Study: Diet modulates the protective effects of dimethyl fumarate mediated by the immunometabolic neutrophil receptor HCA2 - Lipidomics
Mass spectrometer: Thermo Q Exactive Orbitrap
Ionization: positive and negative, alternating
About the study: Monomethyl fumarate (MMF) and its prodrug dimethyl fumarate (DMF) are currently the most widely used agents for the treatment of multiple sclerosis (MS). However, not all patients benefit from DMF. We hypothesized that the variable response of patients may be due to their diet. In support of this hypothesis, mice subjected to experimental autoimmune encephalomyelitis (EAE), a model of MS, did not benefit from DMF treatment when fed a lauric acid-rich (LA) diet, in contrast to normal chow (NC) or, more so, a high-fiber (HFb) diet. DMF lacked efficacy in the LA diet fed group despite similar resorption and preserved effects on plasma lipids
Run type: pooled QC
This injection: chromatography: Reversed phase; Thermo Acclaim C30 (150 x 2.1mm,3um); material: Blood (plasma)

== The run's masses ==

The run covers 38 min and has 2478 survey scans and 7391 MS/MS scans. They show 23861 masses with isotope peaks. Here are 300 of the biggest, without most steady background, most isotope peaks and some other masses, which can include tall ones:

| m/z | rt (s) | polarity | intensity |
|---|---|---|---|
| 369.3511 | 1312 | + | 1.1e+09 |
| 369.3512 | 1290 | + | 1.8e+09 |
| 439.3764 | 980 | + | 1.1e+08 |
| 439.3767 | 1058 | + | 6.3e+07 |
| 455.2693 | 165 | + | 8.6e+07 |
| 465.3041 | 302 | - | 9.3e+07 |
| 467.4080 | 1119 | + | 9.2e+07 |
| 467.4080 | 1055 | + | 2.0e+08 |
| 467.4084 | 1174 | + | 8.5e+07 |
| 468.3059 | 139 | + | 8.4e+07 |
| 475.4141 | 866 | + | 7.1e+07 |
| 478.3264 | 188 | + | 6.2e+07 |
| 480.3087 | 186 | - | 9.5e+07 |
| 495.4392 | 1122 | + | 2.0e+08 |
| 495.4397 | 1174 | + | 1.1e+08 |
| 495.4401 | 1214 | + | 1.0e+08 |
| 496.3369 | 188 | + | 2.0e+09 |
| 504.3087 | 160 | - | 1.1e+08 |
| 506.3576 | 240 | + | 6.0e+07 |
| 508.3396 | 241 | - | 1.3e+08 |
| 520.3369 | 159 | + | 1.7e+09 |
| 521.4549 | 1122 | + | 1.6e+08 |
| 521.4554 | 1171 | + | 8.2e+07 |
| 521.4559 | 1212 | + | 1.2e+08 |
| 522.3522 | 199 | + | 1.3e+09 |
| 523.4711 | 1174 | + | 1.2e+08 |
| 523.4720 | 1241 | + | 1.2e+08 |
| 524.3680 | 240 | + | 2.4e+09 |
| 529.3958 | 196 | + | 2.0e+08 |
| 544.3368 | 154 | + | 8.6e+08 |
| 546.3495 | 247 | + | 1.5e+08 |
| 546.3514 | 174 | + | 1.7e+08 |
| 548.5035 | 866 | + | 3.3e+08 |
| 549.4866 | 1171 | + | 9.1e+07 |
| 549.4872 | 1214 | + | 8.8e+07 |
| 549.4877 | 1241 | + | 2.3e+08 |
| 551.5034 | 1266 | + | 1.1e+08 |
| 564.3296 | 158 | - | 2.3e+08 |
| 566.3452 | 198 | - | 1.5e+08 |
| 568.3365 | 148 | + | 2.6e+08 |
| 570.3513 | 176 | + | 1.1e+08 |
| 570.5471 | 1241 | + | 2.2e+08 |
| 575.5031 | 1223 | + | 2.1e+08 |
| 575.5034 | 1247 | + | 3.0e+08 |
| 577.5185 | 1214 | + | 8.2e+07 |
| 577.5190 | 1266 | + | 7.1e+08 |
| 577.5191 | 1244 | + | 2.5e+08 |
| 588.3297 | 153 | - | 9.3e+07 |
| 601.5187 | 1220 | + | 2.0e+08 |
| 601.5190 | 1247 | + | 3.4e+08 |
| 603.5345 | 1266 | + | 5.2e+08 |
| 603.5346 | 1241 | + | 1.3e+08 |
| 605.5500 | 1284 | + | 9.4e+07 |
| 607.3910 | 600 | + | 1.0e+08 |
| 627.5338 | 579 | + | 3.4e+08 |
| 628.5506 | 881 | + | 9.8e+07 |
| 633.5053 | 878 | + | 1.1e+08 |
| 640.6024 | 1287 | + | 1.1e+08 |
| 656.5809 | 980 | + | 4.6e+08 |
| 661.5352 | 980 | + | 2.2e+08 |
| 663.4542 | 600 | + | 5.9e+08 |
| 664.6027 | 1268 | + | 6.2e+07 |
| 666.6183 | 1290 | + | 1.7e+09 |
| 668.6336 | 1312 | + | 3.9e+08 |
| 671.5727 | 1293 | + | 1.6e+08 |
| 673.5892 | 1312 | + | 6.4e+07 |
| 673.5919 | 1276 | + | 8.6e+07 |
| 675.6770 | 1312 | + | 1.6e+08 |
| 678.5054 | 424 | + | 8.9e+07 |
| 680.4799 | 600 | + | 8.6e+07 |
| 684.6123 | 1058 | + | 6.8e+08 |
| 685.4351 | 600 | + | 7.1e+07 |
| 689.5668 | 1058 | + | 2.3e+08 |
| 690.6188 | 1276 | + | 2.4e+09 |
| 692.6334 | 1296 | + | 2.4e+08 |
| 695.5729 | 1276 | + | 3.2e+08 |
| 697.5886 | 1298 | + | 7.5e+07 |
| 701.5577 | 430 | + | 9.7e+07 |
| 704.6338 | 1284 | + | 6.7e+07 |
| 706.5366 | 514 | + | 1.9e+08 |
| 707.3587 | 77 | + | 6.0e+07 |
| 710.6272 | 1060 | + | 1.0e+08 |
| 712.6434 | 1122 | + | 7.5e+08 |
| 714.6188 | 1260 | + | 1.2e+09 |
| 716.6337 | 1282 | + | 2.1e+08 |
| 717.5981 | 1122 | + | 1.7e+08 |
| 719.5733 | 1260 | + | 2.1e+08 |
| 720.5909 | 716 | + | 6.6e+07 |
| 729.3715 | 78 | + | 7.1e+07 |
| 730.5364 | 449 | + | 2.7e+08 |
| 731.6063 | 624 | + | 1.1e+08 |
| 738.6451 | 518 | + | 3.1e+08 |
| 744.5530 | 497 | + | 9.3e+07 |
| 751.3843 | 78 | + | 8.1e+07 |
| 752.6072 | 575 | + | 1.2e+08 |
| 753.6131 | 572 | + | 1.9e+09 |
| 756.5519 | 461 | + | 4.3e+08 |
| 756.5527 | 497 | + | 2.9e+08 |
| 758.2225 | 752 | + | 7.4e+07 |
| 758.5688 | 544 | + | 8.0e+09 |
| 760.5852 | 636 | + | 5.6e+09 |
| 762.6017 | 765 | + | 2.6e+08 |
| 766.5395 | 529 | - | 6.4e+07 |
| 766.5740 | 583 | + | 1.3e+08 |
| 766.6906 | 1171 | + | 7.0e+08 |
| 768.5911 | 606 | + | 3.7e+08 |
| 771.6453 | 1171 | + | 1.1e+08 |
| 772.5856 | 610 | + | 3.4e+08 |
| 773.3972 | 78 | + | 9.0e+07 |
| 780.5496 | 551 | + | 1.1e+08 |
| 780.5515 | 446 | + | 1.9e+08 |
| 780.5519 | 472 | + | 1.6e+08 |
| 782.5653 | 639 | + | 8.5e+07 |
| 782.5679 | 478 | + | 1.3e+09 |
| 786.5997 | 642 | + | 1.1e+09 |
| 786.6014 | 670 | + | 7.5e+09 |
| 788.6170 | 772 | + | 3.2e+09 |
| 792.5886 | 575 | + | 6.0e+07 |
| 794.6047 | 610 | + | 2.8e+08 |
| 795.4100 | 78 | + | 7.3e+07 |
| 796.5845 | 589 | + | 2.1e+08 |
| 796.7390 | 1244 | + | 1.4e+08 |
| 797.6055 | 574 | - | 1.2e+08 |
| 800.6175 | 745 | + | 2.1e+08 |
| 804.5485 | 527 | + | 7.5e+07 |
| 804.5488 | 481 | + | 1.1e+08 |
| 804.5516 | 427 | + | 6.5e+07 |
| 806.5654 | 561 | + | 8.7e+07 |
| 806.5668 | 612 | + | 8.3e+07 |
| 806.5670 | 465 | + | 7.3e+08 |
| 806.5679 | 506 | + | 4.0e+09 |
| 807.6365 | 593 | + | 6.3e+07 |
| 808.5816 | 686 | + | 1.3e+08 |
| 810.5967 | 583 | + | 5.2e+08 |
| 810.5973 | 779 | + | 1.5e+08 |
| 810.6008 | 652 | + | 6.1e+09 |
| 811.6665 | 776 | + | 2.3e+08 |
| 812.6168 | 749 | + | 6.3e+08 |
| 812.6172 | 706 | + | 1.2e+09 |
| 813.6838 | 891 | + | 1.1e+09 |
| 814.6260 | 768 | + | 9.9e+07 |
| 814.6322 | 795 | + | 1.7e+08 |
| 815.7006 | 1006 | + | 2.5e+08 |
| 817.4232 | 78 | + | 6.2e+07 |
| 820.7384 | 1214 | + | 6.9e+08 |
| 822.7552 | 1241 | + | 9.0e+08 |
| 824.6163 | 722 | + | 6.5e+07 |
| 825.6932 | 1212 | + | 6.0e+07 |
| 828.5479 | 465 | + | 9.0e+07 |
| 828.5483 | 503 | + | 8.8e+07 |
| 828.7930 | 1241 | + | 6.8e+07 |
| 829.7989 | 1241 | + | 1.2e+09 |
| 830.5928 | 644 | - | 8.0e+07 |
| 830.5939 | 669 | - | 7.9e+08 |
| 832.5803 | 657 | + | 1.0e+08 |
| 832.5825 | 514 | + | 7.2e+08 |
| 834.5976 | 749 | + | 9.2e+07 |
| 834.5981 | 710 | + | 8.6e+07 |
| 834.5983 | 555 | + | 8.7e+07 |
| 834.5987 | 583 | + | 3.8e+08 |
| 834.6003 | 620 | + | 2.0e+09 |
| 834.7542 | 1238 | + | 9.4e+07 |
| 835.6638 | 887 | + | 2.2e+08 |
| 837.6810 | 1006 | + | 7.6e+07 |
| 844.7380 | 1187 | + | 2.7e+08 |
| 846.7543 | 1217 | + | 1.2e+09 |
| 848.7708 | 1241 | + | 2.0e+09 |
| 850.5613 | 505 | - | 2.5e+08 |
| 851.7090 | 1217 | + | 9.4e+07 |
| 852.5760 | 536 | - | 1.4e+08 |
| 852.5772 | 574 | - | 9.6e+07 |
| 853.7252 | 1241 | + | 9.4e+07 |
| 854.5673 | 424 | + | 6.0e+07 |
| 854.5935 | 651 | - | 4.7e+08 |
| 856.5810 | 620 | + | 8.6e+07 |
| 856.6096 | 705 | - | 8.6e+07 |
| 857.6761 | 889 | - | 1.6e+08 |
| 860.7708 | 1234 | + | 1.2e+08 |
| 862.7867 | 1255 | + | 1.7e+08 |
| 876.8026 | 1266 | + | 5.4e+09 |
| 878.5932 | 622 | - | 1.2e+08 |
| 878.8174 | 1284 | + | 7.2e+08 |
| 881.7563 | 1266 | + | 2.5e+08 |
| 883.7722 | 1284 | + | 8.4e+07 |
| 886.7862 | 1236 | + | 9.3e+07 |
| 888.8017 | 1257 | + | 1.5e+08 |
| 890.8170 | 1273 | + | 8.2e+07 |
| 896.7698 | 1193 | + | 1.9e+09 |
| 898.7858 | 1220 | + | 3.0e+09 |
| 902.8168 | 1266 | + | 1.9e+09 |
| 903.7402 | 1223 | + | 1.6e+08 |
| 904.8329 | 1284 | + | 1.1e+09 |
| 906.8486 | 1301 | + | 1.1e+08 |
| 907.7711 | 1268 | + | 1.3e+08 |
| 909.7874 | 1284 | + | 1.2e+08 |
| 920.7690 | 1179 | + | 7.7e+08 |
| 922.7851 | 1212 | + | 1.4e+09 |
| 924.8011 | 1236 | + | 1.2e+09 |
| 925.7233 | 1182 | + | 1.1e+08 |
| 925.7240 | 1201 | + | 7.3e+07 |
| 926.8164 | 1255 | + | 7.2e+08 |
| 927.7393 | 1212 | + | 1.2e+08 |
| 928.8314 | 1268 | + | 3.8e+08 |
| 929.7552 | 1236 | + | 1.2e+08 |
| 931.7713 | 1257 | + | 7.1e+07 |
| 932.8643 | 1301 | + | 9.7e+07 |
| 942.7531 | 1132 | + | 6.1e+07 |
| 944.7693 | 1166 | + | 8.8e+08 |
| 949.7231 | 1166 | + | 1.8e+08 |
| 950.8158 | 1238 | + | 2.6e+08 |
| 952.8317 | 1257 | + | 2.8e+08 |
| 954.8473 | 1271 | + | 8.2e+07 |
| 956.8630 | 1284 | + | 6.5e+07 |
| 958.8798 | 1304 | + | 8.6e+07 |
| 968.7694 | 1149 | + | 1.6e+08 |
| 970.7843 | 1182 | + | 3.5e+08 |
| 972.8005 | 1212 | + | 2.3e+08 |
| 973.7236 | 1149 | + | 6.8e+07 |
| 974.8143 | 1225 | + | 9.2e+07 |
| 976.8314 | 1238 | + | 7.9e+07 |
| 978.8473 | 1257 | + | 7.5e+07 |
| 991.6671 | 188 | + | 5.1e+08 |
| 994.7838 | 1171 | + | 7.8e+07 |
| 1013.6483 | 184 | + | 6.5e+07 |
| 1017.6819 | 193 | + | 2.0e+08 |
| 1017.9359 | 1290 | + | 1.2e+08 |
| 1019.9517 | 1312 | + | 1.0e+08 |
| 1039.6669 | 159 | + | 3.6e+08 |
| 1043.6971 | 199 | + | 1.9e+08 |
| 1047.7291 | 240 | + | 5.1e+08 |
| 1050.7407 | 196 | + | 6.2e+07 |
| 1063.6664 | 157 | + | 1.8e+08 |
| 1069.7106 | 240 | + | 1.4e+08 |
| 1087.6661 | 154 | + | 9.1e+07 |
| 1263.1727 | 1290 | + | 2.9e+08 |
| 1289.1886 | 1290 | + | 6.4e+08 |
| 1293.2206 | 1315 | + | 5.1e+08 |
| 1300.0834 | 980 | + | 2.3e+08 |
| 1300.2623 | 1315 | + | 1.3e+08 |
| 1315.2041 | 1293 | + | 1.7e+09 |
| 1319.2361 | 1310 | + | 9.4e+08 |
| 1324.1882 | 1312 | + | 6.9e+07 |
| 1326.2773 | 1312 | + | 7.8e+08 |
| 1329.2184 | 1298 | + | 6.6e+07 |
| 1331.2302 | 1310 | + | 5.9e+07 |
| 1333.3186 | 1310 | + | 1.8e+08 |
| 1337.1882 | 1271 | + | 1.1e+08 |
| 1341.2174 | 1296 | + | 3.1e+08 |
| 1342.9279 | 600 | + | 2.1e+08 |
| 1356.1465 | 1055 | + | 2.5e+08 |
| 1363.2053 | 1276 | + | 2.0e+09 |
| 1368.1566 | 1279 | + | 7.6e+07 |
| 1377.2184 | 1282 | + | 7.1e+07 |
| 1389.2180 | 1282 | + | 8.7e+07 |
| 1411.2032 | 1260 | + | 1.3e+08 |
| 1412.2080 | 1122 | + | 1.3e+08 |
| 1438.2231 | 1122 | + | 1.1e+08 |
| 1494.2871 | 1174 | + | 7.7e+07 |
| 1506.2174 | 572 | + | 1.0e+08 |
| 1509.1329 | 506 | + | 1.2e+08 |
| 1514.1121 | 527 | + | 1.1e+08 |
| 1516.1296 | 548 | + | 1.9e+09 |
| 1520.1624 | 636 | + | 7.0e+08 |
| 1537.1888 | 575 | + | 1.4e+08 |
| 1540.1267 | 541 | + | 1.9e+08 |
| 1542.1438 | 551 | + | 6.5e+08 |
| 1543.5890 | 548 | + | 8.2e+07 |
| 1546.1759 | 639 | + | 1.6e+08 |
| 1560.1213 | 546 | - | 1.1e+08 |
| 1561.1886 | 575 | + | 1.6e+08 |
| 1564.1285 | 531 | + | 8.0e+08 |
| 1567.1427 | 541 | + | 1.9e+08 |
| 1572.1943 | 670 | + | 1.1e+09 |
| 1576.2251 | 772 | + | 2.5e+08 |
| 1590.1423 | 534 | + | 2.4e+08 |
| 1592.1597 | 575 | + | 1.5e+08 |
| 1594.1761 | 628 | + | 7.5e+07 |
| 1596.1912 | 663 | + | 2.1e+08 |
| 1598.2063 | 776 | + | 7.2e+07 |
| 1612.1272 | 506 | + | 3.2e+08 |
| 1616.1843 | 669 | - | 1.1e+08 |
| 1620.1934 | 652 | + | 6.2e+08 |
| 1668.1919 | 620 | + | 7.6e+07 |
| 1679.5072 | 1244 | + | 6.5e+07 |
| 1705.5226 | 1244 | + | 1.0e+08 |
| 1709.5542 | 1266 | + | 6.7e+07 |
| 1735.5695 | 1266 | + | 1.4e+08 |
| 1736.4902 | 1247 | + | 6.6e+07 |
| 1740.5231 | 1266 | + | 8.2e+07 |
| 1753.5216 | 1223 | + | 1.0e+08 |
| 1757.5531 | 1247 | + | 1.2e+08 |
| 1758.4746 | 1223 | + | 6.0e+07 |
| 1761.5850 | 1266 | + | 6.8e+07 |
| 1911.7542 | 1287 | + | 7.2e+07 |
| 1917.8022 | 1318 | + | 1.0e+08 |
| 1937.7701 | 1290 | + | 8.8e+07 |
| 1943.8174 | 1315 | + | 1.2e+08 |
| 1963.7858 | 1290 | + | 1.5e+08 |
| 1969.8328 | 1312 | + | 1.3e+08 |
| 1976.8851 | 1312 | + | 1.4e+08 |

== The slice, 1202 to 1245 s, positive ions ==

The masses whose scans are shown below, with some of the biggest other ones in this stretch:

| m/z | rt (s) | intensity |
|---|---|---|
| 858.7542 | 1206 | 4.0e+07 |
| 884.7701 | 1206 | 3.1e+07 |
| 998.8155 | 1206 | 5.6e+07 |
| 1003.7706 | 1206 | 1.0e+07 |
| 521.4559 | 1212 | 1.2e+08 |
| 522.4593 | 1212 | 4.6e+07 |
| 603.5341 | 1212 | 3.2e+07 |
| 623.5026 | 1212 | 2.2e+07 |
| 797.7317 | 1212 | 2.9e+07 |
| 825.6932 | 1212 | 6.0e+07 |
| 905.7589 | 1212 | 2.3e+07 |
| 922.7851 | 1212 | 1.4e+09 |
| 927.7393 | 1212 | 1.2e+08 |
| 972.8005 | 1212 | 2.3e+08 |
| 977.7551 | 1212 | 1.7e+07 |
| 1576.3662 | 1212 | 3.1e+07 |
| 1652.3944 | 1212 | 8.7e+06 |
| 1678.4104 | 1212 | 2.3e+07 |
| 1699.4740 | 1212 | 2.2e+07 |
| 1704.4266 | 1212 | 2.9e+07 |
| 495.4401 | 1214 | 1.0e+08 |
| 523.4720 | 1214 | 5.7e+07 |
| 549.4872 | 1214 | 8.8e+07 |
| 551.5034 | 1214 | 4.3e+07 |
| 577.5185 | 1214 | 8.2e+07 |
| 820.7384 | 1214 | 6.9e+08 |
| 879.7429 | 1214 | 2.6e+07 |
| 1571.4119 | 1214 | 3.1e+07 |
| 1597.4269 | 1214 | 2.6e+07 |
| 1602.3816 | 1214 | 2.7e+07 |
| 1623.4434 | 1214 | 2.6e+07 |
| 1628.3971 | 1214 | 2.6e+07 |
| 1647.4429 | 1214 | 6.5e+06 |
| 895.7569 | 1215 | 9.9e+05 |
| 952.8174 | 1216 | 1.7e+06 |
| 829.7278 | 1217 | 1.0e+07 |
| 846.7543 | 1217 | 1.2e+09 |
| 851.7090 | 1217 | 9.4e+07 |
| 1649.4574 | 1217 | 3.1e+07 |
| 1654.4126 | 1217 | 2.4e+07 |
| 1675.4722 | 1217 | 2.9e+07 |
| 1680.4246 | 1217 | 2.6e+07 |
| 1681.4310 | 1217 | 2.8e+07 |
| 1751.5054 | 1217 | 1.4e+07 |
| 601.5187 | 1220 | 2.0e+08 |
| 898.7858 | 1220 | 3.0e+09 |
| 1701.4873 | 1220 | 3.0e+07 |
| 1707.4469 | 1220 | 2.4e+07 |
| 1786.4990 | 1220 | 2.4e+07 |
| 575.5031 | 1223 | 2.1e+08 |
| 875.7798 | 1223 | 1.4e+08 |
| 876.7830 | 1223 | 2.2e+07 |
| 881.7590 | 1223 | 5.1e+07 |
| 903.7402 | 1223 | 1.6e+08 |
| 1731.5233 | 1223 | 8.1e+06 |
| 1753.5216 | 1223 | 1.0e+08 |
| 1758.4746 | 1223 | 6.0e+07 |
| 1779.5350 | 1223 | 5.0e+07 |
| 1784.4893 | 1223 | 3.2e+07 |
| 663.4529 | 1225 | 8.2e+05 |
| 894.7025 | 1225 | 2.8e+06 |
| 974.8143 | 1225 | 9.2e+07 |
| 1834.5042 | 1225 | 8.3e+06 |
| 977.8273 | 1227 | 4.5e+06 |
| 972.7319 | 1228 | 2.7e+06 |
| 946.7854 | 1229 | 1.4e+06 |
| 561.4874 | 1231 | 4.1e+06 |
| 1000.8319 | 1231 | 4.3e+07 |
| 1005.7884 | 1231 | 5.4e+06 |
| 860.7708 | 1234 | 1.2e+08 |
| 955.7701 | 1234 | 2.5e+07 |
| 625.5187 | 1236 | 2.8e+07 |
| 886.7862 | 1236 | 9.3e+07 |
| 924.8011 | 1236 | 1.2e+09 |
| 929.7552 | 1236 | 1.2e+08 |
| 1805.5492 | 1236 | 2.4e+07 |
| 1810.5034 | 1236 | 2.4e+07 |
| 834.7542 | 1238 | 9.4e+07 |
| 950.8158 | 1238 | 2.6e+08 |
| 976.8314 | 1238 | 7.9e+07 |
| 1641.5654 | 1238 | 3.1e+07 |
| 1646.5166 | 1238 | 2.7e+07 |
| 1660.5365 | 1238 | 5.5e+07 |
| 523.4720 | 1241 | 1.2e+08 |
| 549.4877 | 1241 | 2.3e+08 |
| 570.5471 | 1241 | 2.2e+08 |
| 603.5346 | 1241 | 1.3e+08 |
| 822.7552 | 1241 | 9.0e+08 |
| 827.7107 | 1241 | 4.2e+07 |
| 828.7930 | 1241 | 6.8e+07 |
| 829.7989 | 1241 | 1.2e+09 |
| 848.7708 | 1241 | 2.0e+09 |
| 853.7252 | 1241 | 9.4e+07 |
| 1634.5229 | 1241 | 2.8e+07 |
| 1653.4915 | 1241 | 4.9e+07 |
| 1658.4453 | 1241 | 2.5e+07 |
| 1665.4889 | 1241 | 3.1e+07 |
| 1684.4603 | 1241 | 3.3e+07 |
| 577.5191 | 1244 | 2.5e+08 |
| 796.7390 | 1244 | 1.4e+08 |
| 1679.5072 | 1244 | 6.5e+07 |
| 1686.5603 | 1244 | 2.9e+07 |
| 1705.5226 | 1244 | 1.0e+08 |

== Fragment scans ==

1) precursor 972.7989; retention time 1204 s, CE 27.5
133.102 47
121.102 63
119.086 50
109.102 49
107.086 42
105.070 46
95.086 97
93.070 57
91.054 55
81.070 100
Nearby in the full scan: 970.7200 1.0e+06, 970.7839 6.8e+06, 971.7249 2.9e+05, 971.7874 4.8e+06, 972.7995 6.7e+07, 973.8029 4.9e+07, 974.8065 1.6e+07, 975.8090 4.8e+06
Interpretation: Level 3: TG 60:10 | C63H102O6 | [M+NH4]+.
Annotated peaks:
81.070 C6H9+
91.054 C7H7+
93.070 C7H9+
95.086 C7H11+
105.070 C8H9+
107.086 C8H11+
109.102 C8H13+
119.086 C9H11+
121.102 C9H13+
133.102 C10H13+

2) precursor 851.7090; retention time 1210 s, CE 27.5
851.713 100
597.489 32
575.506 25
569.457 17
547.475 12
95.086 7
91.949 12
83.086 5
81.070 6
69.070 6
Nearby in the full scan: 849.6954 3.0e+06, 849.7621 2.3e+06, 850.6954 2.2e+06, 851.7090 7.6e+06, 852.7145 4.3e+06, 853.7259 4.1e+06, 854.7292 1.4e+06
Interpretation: Likely formula C53H96O6 ([M+Na]+, ion C53H96NaO6+). Likely class: Glycerolipids.
Annotated peaks:
69.070 C5H9+
81.070 C6H9+
83.086 C6H11+
95.086 C7H11+
851.713 C53H96NaO6+ precursor

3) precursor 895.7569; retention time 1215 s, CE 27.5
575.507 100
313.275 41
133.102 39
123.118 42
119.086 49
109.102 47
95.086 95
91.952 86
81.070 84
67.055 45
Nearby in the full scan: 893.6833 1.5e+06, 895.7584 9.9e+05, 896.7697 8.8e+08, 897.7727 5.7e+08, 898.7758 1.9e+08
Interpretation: Ion formula probably C57H100NO6+. What was isolated is the M+1 isotope of that ion.

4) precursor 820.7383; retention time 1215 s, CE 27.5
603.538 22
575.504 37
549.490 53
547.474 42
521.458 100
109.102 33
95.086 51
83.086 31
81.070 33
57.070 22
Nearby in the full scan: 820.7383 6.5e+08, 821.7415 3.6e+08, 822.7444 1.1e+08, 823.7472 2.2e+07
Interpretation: triacylglycerol; TG 48:2; C51H94O6; [M+NH4]+.
Annotated peaks:
57.070 C4H9+
81.070 C6H9+
83.086 C6H11+
95.086 C7H11+
109.102 C8H13+
521.458 C33H61O4+
547.474 C35H63O4+
549.490 C35H65O4+
575.504 C37H67O4+
603.538 C39H71O4+

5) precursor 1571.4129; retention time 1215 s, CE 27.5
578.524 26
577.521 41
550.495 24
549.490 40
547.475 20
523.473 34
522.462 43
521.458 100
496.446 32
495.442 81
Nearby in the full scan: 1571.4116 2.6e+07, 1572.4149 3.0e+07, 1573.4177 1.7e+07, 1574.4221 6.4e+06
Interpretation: The ion is C98H188NO12+. Another ion of the same compound would help confirm this. Some main peaks are unassigned, so the spectrum may be mixed.

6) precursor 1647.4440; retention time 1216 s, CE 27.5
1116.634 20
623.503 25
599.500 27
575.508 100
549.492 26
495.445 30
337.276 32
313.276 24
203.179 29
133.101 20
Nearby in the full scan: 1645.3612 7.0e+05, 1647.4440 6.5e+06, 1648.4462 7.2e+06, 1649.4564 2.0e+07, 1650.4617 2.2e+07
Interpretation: The ion is C104H192NO12+. Another ion of the same compound would help confirm this. Some main peaks are unassigned, so the spectrum may be mixed.

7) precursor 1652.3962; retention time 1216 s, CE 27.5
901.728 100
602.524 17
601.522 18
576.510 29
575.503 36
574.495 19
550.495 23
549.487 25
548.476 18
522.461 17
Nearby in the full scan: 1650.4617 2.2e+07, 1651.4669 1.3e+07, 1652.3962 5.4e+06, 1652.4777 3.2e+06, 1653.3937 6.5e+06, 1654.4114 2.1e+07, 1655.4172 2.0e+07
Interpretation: The ion is C104H188NaO12+. Another ion of the same compound would help confirm this. Some main peaks are unassigned, so the spectrum may be mixed.

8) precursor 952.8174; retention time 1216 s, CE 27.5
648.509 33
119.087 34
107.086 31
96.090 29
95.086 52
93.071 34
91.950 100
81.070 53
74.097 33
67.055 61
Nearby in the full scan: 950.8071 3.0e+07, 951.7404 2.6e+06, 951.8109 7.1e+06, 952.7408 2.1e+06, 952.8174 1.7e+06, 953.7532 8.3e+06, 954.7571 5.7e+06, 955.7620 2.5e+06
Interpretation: Small ions: 119.087 C9H11+, 107.086 C8H11+, 95.086 C7H11+, 93.071 C7H9+, 81.070 C6H9+, 74.097 C4H12N+, 67.055 C5H7+. Formula: undetermined. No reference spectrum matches. The spectrum may be mixed.

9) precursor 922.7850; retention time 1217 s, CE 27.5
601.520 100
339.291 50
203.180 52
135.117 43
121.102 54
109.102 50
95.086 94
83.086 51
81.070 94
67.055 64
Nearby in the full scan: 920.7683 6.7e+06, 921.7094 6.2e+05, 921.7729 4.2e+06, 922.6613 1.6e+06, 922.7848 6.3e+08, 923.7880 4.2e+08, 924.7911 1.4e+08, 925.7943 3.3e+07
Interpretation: [M+NH4]+ of TG 56:7, C59H100O6 (rule-based lipid annotation).
Annotated peaks:
67.055 C5H7+
81.070 C6H9+
83.086 C6H11+
95.086 C7H11+
109.102 C8H13+
121.102 C9H13+
135.117 C10H15+
203.180 C15H23+
339.291 C21H39O3+
601.520 C39H69O4+

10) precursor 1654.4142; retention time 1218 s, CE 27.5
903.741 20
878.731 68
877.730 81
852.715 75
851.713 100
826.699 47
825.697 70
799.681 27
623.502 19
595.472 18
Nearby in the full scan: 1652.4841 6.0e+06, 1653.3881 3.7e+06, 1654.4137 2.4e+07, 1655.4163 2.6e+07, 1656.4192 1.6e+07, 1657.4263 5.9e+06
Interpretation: Ion formula probably C106H189O12+. Another ion of the same compound would help confirm this. Some main peaks are unassigned, so the spectrum may be mixed.

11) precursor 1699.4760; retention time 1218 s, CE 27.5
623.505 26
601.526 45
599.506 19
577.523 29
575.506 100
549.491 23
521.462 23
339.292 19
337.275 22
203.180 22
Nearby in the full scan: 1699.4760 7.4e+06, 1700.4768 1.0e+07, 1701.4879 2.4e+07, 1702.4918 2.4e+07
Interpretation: Ion formula probably C108H196NO12+. Another ion of the same compound would help confirm this. Some main peaks are unassigned, so the spectrum may be mixed.

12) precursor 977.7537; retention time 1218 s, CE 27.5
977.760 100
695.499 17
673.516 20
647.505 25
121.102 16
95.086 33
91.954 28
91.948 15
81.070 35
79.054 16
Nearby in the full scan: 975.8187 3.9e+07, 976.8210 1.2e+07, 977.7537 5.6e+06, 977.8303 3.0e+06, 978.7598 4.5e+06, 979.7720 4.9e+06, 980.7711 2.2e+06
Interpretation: This mass peaks at the same time as that of scan 1, and the two masses fit one molecule, C63H102O6, as [M+NH4]+ there and [M+Na]+ here. So this ion is probably C63H102NaO6+.
Annotated peaks:
79.054 C6H7+
81.070 C6H9+
95.086 C7H11+
121.102 C9H13+
695.499 C45H68NaO4+
977.760 C63H102NaO6+ precursor

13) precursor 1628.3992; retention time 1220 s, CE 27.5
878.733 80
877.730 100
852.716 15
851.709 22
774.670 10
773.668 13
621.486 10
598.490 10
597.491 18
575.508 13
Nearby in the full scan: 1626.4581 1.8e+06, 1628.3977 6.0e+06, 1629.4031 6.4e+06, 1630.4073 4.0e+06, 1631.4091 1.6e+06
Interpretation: The ion is C102H188NaO12+. Another ion of the same compound would help confirm this. Some main peaks are unassigned, so the spectrum may be mixed.

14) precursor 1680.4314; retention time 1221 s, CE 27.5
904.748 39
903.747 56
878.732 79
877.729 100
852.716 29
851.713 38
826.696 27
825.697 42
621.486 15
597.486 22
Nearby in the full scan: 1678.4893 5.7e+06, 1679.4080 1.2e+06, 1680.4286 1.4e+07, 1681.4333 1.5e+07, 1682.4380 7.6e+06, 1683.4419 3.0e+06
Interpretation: The ion is C106H192NaO12+. Another ion of the same compound would help confirm this. Some main peaks are unassigned, so the spectrum may be mixed.

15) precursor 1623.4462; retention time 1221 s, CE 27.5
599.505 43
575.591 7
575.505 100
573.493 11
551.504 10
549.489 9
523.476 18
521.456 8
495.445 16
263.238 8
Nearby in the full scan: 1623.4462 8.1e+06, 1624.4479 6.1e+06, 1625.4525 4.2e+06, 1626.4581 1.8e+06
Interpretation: The ion is C102H192NO12+. Another ion of the same compound would help confirm this. Some main peaks are unassigned, so the spectrum may be mixed.

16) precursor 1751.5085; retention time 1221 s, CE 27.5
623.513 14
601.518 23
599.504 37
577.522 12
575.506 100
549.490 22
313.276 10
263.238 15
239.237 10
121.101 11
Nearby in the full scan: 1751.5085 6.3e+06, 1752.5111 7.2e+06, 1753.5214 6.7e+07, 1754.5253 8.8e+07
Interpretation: The ion is C112H200NO12+. Another ion of the same compound would help confirm this. Some main peaks are unassigned, so the spectrum may be mixed.

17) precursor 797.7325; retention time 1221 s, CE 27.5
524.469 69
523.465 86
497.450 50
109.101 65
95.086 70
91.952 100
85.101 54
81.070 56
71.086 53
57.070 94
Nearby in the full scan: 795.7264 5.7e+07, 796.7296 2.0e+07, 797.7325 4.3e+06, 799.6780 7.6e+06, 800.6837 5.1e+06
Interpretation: Small ions: 109.101 C8H13+, 95.086 C7H11+, 85.101 C6H13+, 81.070 C6H9+, 71.086 C5H11+, 57.070 C4H9+. Formula: undetermined. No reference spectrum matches.

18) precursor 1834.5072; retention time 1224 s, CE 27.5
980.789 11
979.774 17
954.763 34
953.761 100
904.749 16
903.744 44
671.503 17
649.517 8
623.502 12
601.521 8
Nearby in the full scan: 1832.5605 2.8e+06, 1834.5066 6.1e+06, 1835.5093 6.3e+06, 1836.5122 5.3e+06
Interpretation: Ion formula probably C120H201O12+. Another ion of the same compound would help confirm this. Some main peaks are unassigned, so the spectrum may be mixed.

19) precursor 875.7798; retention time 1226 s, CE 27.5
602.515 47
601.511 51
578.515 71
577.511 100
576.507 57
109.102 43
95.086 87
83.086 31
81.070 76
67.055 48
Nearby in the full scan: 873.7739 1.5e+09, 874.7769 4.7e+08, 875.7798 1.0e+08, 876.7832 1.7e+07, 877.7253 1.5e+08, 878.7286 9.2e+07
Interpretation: Ion formula probably C54H103N2O6+. Another ion of the same compound would help confirm this.
Annotated peaks:
67.055 C5H7+
81.070 C6H9+
83.086 C6H11+
95.086 C7H11+
109.102 C8H13+
578.515 C36H68NO4+
602.515 C38H68NO4+

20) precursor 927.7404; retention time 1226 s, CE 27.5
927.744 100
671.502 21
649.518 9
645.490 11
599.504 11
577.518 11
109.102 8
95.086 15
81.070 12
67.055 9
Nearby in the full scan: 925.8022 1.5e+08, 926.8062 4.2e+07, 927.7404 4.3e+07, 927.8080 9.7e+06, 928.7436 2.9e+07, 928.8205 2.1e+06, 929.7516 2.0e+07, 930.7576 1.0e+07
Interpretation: Comes out with scan 9, and the two masses fit one molecule, C59H100O6, as [M+NH4]+ there and [M+Na]+ here. The ion is then C59H100NaO6+.
Annotated peaks:
67.055 C5H7+
81.070 C6H9+
95.086 C7H11+
109.102 C8H13+
671.502 C43H68NaO4+
927.744 C59H100NaO6+ precursor

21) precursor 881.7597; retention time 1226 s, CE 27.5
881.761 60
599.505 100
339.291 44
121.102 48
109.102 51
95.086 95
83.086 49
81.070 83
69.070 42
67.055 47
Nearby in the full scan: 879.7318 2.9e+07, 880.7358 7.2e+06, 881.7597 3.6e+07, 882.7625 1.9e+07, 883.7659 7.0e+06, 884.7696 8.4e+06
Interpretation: Ion formula probably C57H101O6+.
Annotated peaks:
67.055 C5H7+
69.070 C5H9+
81.070 C6H9+
83.086 C6H11+
95.086 C7H11+
109.102 C8H13+
121.102 C9H13+
339.291 C21H39O3+
599.505 C39H67O4+
881.761 C57H101O6+ precursor

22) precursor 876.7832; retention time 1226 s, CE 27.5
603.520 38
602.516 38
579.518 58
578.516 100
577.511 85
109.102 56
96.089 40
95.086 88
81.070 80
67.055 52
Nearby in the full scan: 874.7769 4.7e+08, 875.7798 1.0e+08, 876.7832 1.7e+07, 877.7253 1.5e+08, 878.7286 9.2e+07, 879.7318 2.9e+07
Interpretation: Small ions: 109.102 C8H13+, 95.086 C7H11+, 81.070 C6H9+, 67.055 C5H7+. Formula: undetermined. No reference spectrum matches.

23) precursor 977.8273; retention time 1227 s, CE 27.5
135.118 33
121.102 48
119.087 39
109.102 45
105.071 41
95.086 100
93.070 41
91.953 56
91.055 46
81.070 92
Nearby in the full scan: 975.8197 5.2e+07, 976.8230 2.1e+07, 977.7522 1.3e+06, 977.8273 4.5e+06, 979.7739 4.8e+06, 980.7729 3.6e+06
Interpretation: Ion formula probably C62H109N2O6+. Another ion of the same compound would help confirm this.
Annotated peaks:
81.070 C6H9+
91.055 C7H7+
93.070 C7H9+
95.086 C7H11+
105.071 C8H9+
109.102 C8H13+
119.087 C9H11+
121.102 C9H13+
135.118 C10H15+

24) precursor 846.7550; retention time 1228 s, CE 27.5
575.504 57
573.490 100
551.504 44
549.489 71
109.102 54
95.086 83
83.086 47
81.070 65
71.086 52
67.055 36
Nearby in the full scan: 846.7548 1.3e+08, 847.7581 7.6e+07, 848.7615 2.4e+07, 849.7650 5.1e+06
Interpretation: This mass peaks at the same time as that of scan 2, and the two masses fit one molecule, C53H96O6, as [M+Na]+ there and [M+NH4]+ here. triacylglycerol; TG 50:3; C53H96O6; [M+NH4]+.
Annotated peaks:
67.055 C5H7+
71.086 C5H11+
81.070 C6H9+
83.086 C6H11+
95.086 C7H11+
109.102 C8H13+
549.489 C35H65O4+
551.504 C35H67O4+
573.490 C37H65O4+
575.504 C37H67O4+

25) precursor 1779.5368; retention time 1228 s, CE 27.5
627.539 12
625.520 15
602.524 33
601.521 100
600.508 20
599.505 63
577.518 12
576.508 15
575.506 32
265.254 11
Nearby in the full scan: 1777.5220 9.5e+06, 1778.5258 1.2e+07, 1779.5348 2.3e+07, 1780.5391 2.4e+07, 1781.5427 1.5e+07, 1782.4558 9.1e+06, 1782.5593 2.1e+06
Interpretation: Appears at about the same time as scan 21, and the two masses fit one molecule, C57H100O6, as [M+H]+ there and [2M+NH4]+ here. The ion is then C114H204NO12+.

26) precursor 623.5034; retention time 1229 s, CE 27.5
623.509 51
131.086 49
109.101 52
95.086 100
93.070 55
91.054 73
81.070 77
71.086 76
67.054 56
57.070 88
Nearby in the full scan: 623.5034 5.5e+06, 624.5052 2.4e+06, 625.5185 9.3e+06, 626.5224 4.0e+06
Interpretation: Ion formula probably C41H67O4+.
Annotated peaks:
57.070 C4H9+
67.054 C5H7+
71.086 C5H11+
81.070 C6H9+
91.054 C7H7+
93.070 C7H9+
95.086 C7H11+
109.101 C8H13+
131.086 C10H11+
623.509 C41H67O4+ precursor

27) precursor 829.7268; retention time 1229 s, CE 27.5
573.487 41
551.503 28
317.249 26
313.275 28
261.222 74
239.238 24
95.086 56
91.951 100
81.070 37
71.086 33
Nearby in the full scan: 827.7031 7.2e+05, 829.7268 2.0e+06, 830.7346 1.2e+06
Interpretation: Comes out with scan 24, and together they fit one molecule, C53H96O6, as [M+NH4]+ there and [M+H]+ here. The ion is then C53H97O6+.
Annotated peaks:
71.086 C5H11+
81.070 C6H9+
95.086 C7H11+
239.238 C16H31O+
261.222 C18H29O+
313.275 C19H37O3+
317.249 C21H33O2+
551.503 C35H67O4+
573.487 C37H65O4+

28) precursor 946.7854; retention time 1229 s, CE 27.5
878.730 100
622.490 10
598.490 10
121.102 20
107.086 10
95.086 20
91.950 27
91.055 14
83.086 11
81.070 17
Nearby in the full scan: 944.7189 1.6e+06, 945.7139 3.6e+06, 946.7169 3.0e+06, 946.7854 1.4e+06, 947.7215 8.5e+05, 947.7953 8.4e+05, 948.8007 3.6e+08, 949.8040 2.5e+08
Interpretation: Ion formula probably C61H104NO6+. The spectrum may be mixed.
Annotated peaks:
81.070 C6H9+
83.086 C6H11+
91.055 C7H7+
95.086 C7H11+
107.086 C8H11+
121.102 C9H13+
598.490 C38H64NO4+
622.490 C40H64NO4+
878.730 C56H96NO6+

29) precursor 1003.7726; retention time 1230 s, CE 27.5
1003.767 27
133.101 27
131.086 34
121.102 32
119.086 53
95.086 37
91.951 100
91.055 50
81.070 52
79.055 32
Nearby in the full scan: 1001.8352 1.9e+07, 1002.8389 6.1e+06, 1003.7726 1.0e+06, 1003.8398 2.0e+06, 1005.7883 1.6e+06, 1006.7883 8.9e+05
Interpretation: The ion is C65H104NaO6+. Another ion of the same compound would help confirm this. The spectrum may be mixed.
Annotated peaks:
79.055 C6H7+
81.070 C6H9+
91.055 C7H7+
95.086 C7H11+
119.086 C9H11+
121.102 C9H13+
131.086 C10H11+
133.101 C10H13+
1003.767 C65H104NaO6+ precursor

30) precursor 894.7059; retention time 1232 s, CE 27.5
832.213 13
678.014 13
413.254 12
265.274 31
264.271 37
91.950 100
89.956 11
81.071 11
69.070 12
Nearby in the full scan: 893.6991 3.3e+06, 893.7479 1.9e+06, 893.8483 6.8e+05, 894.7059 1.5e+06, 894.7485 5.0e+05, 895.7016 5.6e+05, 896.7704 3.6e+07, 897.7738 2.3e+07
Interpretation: Small ions: 81.071 C6H9+, 69.070 C5H9+. Formula: undetermined. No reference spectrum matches.

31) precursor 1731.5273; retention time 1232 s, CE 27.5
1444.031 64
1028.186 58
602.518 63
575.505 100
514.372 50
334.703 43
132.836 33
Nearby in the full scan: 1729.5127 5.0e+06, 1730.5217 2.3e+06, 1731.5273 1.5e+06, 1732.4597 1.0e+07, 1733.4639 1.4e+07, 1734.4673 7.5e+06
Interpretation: Ion formula probably C110H204NO12+. Another ion of the same compound would help confirm this. Some main peaks are unassigned, so the spectrum may be mixed.

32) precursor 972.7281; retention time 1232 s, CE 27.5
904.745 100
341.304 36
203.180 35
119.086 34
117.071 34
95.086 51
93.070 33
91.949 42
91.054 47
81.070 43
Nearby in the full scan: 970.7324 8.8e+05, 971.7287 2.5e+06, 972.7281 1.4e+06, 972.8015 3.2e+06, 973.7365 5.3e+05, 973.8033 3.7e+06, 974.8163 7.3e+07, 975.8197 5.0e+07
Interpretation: Small ions: 119.086 C9H11+, 117.071 C9H9+, 95.086 C7H11+, 93.070 C7H9+, 91.054 C7H7+, 81.070 C6H9+. Commonly read as 91.054 (benzyl or tropylium), though other structures fit. Formula: undetermined. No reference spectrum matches. The spectrum may be mixed.

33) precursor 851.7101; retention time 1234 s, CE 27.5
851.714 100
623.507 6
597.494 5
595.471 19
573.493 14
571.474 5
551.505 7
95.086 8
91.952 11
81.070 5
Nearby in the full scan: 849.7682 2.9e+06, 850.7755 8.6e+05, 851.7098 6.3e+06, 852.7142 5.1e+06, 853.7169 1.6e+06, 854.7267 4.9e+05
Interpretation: Appears at about the same time as scan 24, and together they fit one molecule, C53H96O6, as [M+NH4]+ there and [M+Na]+ here. That would make the ion C53H96NaO6+.
Annotated peaks:
81.070 C6H9+
95.086 C7H11+
573.493 C37H65O4+
595.471 C37H64NaO4+
597.494 C39H65O4+
623.507 C39H68NaO4+
851.714 C53H96NaO6+ precursor

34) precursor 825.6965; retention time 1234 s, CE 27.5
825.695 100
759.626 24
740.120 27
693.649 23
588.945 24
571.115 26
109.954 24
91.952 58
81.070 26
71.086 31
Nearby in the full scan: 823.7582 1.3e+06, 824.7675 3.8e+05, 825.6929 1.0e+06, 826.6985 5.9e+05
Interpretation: This mass peaks at the same time as that of scan 4, and the two masses fit one molecule, C51H94O6, as [M+NH4]+ there and [M+Na]+ here. The ion is then C51H94NaO6+.

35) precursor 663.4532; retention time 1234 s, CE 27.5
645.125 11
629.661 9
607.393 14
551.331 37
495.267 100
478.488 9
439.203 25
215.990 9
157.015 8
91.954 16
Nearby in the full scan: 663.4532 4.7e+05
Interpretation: [M+H]+ of C42H63O4P, probably Tris(2,4-di-tert-butylphenyl)phosphate, CC(C)(C)c1ccc(OP(=O)(Oc2ccc(C(C)(C)C)cc2C(C)(C)C)Oc2ccc(C(C)(C)C)cc2C(C)(C)C)c(C(C)(C)C)c1.
Candidates for C42H63O4P [M+H]+, with the chance of each:
Tris(2,4-di-tert-butylphenyl)phosphate, CC(C)(C)c1ccc(OP(=O)(Oc2ccc(C(C)(C)C)cc2C(C)(C)C)Oc2ccc(C(C)(C)C)cc2C(C)(C)C)c(C(C)(C)C)c1 (0.73)
tris(3,5-ditert-butylphenyl) phosphate, CC(C)(C)c1cc(OP(=O)(Oc2cc(C(C)(C)C)cc(C(C)(C)C)c2)Oc2cc(C(C)(C)C)cc(C(C)(C)C)c2)cc(C(C)(C)C)c1 (0.04)
not listed (0.23)
Annotated peaks:
439.203 C26H32O4P+
495.267 C30H40O4P+
551.331 C34H48O4P+
607.393 C38H56O4P+

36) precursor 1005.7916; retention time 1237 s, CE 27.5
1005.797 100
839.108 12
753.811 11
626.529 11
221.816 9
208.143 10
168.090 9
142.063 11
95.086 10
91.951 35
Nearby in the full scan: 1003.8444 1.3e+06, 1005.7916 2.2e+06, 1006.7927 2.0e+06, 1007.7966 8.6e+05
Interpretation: The ion is C65H106NaO6+. Another ion of the same compound would help confirm this.

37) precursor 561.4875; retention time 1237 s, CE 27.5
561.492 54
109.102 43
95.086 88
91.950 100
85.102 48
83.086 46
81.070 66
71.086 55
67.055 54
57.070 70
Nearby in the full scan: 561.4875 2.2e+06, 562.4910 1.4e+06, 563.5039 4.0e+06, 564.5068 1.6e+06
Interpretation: Ion formula probably C36H65O4+. This spectrum alone may not be enough to confirm it.
Annotated peaks:
57.070 C4H9+
67.055 C5H7+
71.086 C5H11+
81.070 C6H9+
83.086 C6H11+
85.102 C6H13+
95.086 C7H11+
109.102 C8H13+
561.492 C36H65O4+ precursor

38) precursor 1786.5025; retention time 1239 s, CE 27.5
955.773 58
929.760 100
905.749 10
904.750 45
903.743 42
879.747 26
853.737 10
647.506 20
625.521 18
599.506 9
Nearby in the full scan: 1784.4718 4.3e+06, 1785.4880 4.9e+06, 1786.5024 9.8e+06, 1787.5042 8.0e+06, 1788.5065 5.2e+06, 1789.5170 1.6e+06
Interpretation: Ion formula probably C116H201O12+. Another ion of the same compound would help confirm this. Some main peaks are unassigned, so the spectrum may be mixed.

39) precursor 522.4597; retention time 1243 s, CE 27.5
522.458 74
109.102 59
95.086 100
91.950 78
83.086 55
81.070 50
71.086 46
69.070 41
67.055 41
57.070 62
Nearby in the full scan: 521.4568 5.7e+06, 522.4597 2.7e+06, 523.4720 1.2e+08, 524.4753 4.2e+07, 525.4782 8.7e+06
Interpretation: Ion formula probably C33H61O4+.

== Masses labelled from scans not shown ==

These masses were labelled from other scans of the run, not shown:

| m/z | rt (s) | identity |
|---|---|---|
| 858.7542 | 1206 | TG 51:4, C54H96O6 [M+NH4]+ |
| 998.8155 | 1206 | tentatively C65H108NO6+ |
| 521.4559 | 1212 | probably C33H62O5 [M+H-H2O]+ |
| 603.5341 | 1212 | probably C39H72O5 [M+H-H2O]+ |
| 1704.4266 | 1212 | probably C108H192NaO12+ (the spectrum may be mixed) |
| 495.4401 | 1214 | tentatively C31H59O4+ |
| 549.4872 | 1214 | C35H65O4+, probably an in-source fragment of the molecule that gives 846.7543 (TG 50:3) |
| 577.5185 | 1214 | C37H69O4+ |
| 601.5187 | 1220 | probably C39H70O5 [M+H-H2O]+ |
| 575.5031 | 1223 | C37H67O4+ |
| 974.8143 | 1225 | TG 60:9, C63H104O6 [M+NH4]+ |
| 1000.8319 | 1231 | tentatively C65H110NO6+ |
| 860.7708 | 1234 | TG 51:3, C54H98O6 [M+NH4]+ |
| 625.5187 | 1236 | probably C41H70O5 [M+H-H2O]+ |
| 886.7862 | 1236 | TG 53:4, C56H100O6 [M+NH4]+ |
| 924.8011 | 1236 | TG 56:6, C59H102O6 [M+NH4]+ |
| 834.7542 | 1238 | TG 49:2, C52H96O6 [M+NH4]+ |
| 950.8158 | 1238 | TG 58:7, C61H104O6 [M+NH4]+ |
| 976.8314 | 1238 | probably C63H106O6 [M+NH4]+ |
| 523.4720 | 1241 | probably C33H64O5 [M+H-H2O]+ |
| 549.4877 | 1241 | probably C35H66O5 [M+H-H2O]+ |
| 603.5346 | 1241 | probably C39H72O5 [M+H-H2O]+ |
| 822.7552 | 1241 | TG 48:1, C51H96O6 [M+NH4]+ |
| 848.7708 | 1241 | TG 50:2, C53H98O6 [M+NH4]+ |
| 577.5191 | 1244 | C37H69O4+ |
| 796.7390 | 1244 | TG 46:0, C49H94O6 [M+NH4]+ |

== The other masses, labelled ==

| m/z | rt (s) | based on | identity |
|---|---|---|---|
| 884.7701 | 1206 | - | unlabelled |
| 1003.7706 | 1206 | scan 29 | probably C65H104NaO6+ (the spectrum may be mixed) |
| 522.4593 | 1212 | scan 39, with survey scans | probably an isotope peak of 521.4559 |
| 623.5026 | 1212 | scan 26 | tentatively C41H67O4+ |
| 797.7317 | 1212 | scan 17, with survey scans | probably an isotope peak of 794.7228 |
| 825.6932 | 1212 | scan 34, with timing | probably [M+Na]+ of the molecule that gives 820.7384 (TG 48:2) |
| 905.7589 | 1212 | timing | probably [M+H]+ of the molecule that gives 922.7851 (TG 56:7) |
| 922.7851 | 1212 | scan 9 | TG 56:7, C59H100O6 [M+NH4]+ |
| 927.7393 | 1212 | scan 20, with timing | probably [M+Na]+ of the molecule that gives 922.7851 (TG 56:7) |
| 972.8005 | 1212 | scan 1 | TG 60:10, C63H102O6 [M+NH4]+ |
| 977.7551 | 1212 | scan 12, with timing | probably [M+Na]+ of the molecule that gives 972.8005 (TG 60:10) |
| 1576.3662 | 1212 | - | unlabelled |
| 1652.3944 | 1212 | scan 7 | probably C104H188NaO12+ (the spectrum may be mixed) |
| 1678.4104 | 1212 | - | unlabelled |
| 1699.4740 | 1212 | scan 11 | tentatively C108H196NO12+ (the spectrum may be mixed) |
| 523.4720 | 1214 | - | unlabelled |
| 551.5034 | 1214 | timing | probably an in-source fragment of the molecule that gives 846.7543 (TG 50:3) |
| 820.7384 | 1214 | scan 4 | TG 48:2, C51H94O6 [M+NH4]+ |
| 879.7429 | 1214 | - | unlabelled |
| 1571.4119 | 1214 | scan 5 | probably C98H188NO12+ (the spectrum may be mixed) |
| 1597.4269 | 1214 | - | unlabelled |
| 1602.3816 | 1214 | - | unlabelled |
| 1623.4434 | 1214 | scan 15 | probably C102H192NO12+ (the spectrum may be mixed) |
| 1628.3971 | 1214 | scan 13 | probably C102H188NaO12+ (the spectrum may be mixed) |
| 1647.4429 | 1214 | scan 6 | probably C104H192NO12+ (the spectrum may be mixed) |
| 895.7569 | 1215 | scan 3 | perhaps an isotope peak of C57H100NO6+ |
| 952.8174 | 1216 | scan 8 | unlabelled |
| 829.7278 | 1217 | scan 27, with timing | probably [M+H]+ of the molecule that gives 846.7543 (TG 50:3) |
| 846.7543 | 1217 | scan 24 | TG 50:3, C53H96O6 [M+NH4]+ |
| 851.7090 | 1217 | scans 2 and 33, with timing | probably [M+Na]+ of the molecule that gives 846.7543 (TG 50:3) |
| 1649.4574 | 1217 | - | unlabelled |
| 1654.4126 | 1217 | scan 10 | tentatively C106H189O12+ (the spectrum may be mixed) |
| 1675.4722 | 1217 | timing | probably [2M+NH4]+ of the molecule that gives 846.7543 (TG 50:3) |
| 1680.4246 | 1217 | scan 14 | probably C106H192NaO12+ (the spectrum may be mixed) |
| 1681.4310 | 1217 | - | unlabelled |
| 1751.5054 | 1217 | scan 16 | probably C112H200NO12+ (the spectrum may be mixed) |
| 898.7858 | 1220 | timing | probably [M+NH4]+ of the molecule that gives 881.7590 (tentatively C57H100O6) |
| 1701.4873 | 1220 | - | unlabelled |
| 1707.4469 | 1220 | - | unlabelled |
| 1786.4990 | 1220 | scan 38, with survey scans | probably an isotope peak of 1784.4893, and not the ion that its scan alone suggests |
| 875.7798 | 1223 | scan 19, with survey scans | probably an isotope peak of 872.7710, and not the ion that its scan alone suggests |
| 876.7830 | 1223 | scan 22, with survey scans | probably an isotope peak of 872.7710 |
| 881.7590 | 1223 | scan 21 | tentatively C57H101O6+, which with 903.7402, 898.7858, 1784.4893 and 1779.5350 fits [M+H]+ of C57H100O6 |
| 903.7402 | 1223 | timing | probably [M+Na]+ of the molecule that gives 881.7590 (tentatively C57H100O6) |
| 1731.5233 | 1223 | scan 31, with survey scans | probably an isotope peak of 1727.5062, and not the ion that its scan alone suggests |
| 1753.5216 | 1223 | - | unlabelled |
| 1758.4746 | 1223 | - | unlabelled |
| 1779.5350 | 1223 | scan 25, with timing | probably [2M+NH4]+ of the molecule that gives 881.7590 (tentatively C57H100O6) |
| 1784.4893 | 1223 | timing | probably [2M+Na]+ of the molecule that gives 881.7590 (tentatively C57H100O6) |
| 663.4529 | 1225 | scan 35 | likely Tris(2,4-di-tert-butylphenyl)phosphate, C42H63O4P [M+H]+, usually a lab contaminant |
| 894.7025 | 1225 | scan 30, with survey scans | probably an isotope peak of 893.7015 |
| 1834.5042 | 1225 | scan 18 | tentatively C120H201O12+ (the spectrum may be mixed) |
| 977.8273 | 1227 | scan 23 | tentatively C62H109N2O6+ |
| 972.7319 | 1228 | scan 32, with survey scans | probably an isotope peak of 971.7290 |
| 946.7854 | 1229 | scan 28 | tentatively C61H104NO6+ (the spectrum may be mixed) |
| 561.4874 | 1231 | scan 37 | tentatively C36H65O4+ |
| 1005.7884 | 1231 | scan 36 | probably C65H106NaO6+ |
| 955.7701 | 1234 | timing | probably [M+Na]+ of the molecule that gives 950.8158 (TG 58:7) |
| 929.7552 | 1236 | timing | probably [M+Na]+ of the molecule that gives 924.8011 (TG 56:6) |
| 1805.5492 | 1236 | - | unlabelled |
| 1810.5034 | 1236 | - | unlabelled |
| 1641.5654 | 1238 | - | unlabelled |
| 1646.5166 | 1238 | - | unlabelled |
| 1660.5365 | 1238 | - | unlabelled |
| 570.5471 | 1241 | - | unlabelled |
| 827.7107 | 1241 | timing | probably [M+Na]+ of the molecule that gives 822.7552 (TG 48:1) |
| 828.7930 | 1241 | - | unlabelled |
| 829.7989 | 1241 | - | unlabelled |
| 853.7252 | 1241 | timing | probably [M+Na]+ of the molecule that gives 848.7708 (TG 50:2) |
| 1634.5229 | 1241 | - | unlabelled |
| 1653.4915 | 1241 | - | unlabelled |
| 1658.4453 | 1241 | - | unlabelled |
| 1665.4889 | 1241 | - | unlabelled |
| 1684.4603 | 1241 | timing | probably [2M+Na]+ of the molecule that gives 848.7708 (TG 50:2) |
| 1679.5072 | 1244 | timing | probably [2M+NH4]+ of the molecule that gives 848.7708 (TG 50:2) |
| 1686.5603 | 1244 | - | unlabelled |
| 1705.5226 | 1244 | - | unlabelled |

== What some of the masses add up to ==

- At 1212 s, 3 masses probably come from one molecule, TG 56:7 (C59H100O6): 922.7851 [M+NH4]+, 905.7589 [M+H]+ and 927.7393 [M+Na]+.
- At 1212 s, 2 masses probably come from one molecule, TG 60:10 (C63H102O6): 972.8005 [M+NH4]+ and 977.7551 [M+Na]+.
- At 1214 s, 2 masses probably come from one molecule, TG 48:2 (C51H94O6): 820.7384 [M+NH4]+ and 825.6932 [M+Na]+.
- At 1217 s, 6 masses probably come from one molecule, TG 50:3 (C53H96O6): 846.7543 [M+NH4]+, 829.7278 [M+H]+, 851.7090 [M+Na]+, 1675.4722 [2M+NH4]+, 549.4872 fragment and 551.5034 fragment.
- At 1223 s, 5 masses probably come from one molecule, C57H100O6: 881.7590 [M+H]+, 903.7402 [M+Na]+, 898.7858 [M+NH4]+, 1784.4893 [2M+Na]+ and 1779.5350 [2M+NH4]+.
- At 1236 s, 2 masses probably come from one molecule, TG 56:6 (C59H102O6): 924.8011 [M+NH4]+ and 929.7552 [M+Na]+.
- At 1238 s, 2 masses probably come from one molecule, TG 58:7 (C61H104O6): 950.8158 [M+NH4]+ and 955.7701 [M+Na]+.
- At 1241 s, 4 masses probably come from one molecule, TG 50:2 (C53H98O6): 848.7708 [M+NH4]+, 853.7252 [M+Na]+, 1684.4603 [2M+Na]+ and 1679.5072 [2M+NH4]+.
- At 1241 s, 2 masses probably come from one molecule, TG 48:1 (C51H96O6): 822.7552 [M+NH4]+ and 827.7107 [M+Na]+.